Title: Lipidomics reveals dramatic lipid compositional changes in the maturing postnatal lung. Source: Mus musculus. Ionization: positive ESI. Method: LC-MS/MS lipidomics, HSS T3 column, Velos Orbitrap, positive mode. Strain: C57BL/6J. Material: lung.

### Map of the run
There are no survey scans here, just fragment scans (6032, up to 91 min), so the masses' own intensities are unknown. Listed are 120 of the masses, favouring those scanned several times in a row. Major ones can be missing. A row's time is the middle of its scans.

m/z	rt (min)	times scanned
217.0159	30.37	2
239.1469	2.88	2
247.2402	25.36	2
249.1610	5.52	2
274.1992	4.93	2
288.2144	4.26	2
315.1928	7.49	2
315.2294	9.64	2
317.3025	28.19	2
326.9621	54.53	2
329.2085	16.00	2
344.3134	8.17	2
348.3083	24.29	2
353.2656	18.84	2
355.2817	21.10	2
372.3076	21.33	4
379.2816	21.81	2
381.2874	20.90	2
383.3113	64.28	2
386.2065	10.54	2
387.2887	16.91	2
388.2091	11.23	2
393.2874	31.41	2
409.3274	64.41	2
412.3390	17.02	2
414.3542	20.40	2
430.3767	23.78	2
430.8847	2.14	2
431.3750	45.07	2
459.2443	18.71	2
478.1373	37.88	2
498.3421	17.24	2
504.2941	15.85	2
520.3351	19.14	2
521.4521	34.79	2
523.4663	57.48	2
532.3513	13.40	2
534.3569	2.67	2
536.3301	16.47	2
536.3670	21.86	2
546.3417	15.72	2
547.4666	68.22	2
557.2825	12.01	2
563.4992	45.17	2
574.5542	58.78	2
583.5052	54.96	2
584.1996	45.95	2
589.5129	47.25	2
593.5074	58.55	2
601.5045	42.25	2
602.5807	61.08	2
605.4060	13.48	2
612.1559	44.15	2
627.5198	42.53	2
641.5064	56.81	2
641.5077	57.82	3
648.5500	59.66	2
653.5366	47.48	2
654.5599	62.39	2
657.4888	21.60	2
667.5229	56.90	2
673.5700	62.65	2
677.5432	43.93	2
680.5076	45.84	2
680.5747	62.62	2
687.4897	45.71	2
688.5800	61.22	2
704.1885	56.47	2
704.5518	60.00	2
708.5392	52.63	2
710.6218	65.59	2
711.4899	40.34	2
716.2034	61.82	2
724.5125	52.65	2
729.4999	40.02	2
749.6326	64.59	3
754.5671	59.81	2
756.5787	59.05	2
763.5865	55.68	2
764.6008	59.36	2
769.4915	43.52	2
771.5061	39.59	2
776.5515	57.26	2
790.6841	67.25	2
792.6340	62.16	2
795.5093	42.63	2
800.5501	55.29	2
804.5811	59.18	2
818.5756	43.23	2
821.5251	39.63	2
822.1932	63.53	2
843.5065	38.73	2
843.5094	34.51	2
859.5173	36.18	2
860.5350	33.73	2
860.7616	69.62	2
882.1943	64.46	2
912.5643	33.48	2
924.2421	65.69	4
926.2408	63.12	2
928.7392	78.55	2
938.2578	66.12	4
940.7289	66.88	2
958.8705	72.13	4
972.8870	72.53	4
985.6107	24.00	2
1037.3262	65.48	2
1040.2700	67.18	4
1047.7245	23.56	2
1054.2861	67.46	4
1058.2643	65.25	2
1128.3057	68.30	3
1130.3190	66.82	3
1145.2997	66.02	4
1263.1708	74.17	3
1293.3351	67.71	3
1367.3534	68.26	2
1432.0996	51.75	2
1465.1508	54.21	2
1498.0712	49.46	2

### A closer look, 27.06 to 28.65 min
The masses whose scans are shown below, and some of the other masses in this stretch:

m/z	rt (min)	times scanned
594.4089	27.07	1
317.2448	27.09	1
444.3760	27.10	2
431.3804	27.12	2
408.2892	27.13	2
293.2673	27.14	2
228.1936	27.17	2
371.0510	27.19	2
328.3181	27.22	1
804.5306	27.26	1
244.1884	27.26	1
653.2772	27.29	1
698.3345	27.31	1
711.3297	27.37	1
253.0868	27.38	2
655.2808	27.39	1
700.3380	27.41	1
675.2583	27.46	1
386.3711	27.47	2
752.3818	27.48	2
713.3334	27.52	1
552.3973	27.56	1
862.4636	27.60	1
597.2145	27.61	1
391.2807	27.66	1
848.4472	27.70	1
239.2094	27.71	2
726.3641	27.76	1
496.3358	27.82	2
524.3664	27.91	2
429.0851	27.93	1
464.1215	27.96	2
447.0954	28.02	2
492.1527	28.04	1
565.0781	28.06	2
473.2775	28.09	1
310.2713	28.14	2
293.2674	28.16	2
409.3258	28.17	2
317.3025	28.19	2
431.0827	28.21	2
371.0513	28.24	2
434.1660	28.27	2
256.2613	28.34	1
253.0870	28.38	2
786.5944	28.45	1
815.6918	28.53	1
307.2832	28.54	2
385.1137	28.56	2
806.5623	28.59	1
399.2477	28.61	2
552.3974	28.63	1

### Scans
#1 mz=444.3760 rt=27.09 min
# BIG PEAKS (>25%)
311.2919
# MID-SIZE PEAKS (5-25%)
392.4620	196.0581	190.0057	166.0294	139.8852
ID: Tentative formulas, best first: C24H50N3O4+, score 0.13. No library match.

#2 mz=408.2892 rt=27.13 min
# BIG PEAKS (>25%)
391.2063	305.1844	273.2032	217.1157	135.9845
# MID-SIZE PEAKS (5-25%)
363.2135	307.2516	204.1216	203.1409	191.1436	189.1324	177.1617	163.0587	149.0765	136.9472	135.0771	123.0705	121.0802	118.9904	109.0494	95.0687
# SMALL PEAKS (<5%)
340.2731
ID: The ion is C24H42NO2S+. A better scan would help confirm this. Much of the strong signal is not assigned to this ion.

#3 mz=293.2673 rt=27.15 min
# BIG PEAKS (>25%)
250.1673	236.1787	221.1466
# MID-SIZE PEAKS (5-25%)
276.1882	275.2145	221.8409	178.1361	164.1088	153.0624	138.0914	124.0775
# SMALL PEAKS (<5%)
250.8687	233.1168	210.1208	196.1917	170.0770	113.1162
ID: The ion is C17H33N4+. A better scan would help confirm this. Much of the strong signal is not assigned to this ion.

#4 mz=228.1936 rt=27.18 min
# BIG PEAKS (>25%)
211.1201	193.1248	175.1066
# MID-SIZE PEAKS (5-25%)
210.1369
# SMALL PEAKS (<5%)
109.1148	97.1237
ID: Best ion formula, uncertain: C13H26NO2+. A better scan would help confirm this. Much of the strong signal is not assigned to this ion.

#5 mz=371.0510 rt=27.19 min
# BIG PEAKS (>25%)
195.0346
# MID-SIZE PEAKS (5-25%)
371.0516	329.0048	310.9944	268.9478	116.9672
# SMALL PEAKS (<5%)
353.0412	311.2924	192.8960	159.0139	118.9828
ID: Likely metal adduct ion.

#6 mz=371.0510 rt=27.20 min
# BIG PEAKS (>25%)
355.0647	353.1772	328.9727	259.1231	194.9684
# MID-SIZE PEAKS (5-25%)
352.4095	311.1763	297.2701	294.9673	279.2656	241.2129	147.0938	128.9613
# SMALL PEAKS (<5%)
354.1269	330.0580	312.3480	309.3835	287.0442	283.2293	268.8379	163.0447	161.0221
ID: Likely metal adduct ion. A better scan would help confirm this.

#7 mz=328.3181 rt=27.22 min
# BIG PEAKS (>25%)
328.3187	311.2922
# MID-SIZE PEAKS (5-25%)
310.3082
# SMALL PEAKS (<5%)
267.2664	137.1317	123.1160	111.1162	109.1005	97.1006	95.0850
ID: [M+H]+ of C20H41NO2; probably NAE 18:0, CCCCCCCCCCCCCCCCCC(=O)NCCO or a near isomer.
Assigned peaks: m/z 328.3187 C20H42NO2+ precursor; m/z 311.2922 C20H39O2+ (loss of NH3); m/z 310.3082 C20H40NO+ (loss of H2O); m/z 267.2664 C18H35O+ (loss of C2H7NO); m/z 123.1160 C9H15+; m/z 109.1005 C8H13+; m/z 97.1006 C7H13+; m/z 95.0850 C7H11+

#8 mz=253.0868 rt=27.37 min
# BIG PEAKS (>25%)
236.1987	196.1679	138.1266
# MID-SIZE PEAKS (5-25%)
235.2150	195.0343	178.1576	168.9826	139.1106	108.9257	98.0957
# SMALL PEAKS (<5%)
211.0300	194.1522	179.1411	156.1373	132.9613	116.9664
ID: Small ions: 139.1106 C9H15O+. No formula scored well. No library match.

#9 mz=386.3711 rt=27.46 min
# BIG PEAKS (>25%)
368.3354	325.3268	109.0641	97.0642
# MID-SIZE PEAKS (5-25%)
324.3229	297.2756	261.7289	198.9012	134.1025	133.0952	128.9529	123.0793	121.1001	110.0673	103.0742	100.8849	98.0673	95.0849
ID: Small ions: 123.0793 C8H11O+, 121.1001 C9H13+, 109.0641 C7H9O+, 97.0642 C6H9O+, 95.0849 C7H11+. No formula scored well. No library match.

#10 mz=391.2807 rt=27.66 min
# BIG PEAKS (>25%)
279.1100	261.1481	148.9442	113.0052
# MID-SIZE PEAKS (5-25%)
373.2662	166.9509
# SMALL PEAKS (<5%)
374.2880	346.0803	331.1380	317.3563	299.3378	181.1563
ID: Best ion formula, uncertain: C24H39O4+. Much of the strong signal is not assigned to this ion.

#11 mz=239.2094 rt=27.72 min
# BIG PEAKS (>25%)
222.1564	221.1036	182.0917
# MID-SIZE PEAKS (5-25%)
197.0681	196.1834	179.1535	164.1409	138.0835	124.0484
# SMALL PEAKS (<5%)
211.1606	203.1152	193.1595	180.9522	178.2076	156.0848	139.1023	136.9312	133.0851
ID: The ion is C14H27N2O+. A better scan would help confirm this. Much of the strong signal is not assigned to this ion.

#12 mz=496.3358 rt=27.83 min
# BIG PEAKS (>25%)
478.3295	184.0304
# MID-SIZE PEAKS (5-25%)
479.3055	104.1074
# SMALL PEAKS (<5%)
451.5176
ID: The ion is C24H51NO7P+.

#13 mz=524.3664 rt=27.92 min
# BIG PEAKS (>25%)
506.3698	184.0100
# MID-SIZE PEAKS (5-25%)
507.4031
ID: Best ion formula, uncertain: C26H55NO7P+. Much of the strong signal is not assigned to this ion.

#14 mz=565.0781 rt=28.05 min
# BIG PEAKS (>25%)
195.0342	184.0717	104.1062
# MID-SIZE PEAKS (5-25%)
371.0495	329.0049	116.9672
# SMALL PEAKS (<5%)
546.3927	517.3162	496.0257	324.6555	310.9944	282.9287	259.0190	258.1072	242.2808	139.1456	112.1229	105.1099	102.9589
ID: Best ion formula, uncertain: C16H27N2O16P2+. A better scan would help confirm this.
Candidates for C16H26N2O16P2 [M+H]+, with the chance of each: dTDP-D-glucose, Cc1cn(C2CC(O)C(COP(=O)(O)OP(=O)(O)OC3OC(CO)C(O)C(O)C3O)O2)c(=O)[nH]c1=O, p=0.23; not listed, p=0.77
Assigned peaks: m/z 371.0495 C15H16O9P+; m/z 184.0717 C5H15NO4P+; m/z 104.1062 C5H14NO+

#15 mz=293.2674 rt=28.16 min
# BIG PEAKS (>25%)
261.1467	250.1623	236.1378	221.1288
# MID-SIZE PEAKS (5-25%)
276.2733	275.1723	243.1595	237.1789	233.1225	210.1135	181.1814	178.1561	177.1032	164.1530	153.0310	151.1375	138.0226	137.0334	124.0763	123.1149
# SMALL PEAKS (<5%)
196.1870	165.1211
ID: The ion is C17H33N4+. A better scan would help confirm this. Much of the strong signal is not assigned to this ion.

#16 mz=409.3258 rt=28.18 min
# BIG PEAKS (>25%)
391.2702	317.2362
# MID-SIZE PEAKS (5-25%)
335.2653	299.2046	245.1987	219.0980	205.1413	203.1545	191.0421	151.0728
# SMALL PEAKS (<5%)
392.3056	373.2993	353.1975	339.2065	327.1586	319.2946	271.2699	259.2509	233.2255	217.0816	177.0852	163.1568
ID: The ion is C25H45O4+. A better scan would help confirm this. Much of the strong signal is not assigned to this ion.

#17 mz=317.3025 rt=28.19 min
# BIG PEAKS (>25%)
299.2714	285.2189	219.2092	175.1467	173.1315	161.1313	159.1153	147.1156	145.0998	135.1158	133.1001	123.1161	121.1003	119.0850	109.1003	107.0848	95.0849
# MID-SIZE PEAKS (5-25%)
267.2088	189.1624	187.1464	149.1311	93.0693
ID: Best ion formula, uncertain: C19H41O3+. The call may need more than this one scan.

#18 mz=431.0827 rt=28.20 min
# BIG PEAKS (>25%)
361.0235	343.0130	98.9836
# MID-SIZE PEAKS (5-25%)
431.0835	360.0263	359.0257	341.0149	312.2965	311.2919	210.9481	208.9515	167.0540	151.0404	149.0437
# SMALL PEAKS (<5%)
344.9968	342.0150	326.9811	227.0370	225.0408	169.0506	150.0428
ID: Likely metal adduct ion.

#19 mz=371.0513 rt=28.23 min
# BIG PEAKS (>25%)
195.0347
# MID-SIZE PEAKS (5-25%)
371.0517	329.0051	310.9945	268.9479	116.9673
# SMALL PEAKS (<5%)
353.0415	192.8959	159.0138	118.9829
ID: Likely metal adduct ion.

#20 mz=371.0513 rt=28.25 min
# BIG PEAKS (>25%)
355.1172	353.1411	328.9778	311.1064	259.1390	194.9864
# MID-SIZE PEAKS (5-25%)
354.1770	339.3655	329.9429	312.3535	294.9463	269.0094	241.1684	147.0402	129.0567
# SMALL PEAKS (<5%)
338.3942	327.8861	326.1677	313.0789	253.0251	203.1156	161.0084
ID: Likely metal adduct ion. A better scan would help confirm this.

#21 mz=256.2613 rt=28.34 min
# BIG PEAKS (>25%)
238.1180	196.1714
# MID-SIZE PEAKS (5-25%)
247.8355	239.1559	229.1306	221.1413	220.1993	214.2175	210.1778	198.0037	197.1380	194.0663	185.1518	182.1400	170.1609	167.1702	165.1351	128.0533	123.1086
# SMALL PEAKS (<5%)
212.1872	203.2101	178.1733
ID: Best ion formula, uncertain: C16H34NO+. A better scan would help confirm this. Much of the strong signal is not assigned to this ion.

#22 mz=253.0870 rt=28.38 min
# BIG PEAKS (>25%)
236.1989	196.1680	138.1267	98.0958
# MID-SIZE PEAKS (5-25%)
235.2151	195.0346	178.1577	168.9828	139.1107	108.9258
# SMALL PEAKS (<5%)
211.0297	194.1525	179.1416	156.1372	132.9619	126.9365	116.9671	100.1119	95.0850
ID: Small ions: 139.1107 C9H15O+. No formula scored well. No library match.

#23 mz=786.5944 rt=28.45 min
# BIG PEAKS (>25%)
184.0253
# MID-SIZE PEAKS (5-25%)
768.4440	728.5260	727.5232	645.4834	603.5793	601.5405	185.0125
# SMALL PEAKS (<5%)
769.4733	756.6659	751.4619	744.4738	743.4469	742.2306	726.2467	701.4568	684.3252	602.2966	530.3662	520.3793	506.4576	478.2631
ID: Best ion formula, uncertain: C44H85NO8P+.

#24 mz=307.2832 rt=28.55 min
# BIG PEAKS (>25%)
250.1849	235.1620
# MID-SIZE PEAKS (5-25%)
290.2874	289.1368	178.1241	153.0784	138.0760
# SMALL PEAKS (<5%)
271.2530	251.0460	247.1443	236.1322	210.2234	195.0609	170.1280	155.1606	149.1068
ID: The ion is C18H35N4+. A better scan would help confirm this. Much of the strong signal is not assigned to this ion.

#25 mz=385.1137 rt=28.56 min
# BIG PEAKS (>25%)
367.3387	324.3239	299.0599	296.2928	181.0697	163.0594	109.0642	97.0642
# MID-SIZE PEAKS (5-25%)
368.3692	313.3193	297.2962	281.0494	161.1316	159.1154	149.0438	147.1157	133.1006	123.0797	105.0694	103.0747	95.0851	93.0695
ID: Small ions: 163.0594 C6H11O5+, 161.1316 C12H17+, 159.1154 C12H15+, 149.0438 C5H9O5+, 147.1157 C11H15+, 133.1006 C10H13+, 123.0797 C8H11O+, 109.0642 C7H9O+, 105.0694 C8H9+, 103.0747 C5H11O2+, 97.0642 C6H9O+, 95.0851 C7H11+, 93.0695 C7H9+. Often a marker: 163.0594 (hexose oxonium); isomers are possible. No formula scored well. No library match.

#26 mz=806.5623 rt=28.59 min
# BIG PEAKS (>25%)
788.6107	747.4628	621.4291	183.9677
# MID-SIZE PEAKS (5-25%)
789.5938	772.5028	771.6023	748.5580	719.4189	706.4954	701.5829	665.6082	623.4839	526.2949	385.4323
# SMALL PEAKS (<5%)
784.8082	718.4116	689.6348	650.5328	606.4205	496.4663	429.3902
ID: Best ion formula, uncertain: C46H81NO8P+. Much of the strong signal is not assigned to this ion.

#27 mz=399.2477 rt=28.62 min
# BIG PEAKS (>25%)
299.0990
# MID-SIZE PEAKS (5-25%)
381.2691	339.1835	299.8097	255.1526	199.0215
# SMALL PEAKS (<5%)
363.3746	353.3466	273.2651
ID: The ion is C18H40O7P+. A better scan would help confirm this. Much of the strong signal is not assigned to this ion.

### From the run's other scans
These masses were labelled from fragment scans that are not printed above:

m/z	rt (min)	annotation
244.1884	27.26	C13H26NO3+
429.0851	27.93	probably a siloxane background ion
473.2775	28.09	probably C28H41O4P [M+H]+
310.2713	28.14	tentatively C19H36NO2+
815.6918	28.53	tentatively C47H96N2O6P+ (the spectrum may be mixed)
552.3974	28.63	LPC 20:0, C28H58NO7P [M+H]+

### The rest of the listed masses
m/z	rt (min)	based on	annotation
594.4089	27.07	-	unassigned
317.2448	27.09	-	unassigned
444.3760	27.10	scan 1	unassigned
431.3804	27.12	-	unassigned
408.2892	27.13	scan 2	probably C24H42NO2S+ (the spectrum may be mixed)
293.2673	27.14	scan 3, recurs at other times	probably C17H33N4+ (the spectrum may be mixed) (perhaps background, or a peak's tail)
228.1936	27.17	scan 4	tentatively C13H26NO2+ (the spectrum may be mixed)
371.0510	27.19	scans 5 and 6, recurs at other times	probably a metal adduct ion (perhaps background, or a peak's tail)
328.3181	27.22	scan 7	likely NAE 18:0 or an isomer, C20H41NO2 [M+H]+
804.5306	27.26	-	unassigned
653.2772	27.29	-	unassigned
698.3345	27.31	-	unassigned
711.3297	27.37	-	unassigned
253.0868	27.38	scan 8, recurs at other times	unassigned (perhaps background, or a peak's tail)
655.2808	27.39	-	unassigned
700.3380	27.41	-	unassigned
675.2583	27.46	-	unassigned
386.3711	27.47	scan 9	unassigned
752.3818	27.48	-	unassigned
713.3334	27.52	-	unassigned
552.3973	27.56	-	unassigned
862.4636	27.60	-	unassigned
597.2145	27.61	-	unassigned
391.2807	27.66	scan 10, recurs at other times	tentatively C24H39O4+ (the spectrum may be mixed) (perhaps background, or a peak's tail)
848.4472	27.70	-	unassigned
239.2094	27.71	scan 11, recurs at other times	probably C14H27N2O+ (the spectrum may be mixed) (perhaps background, or a peak's tail)
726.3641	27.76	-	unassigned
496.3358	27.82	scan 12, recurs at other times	probably C24H51NO7P+ (perhaps background, or a peak's tail)
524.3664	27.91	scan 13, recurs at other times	tentatively C26H55NO7P+ (the spectrum may be mixed) (perhaps background, or a peak's tail)
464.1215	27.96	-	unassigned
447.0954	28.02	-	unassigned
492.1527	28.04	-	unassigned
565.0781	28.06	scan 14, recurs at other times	tentatively C16H27N2O16P2+ (perhaps background, or a peak's tail)
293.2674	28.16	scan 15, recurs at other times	probably C17H33N4+ (the spectrum may be mixed) (perhaps background, or a peak's tail)
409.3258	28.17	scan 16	probably C25H45O4+ (the spectrum may be mixed)
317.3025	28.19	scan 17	tentatively C19H41O3+
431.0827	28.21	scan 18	probably a metal adduct ion
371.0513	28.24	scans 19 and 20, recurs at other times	probably a metal adduct ion (perhaps background, or a peak's tail)
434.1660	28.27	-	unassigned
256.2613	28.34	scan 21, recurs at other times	tentatively C16H34NO+ (the spectrum may be mixed) (perhaps background, or a peak's tail)
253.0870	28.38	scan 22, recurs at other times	unassigned (perhaps background, or a peak's tail)
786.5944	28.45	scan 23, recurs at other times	tentatively C44H85NO8P+ (perhaps background, or a peak's tail)
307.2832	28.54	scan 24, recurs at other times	probably C18H35N4+ (the spectrum may be mixed) (perhaps background, or a peak's tail)
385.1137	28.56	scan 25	unassigned
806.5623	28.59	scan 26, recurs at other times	tentatively C46H81NO8P+ (the spectrum may be mixed) (perhaps background, or a peak's tail)
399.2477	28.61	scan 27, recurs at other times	probably C18H40O7P+ (the spectrum may be mixed) (perhaps background, or a peak's tail)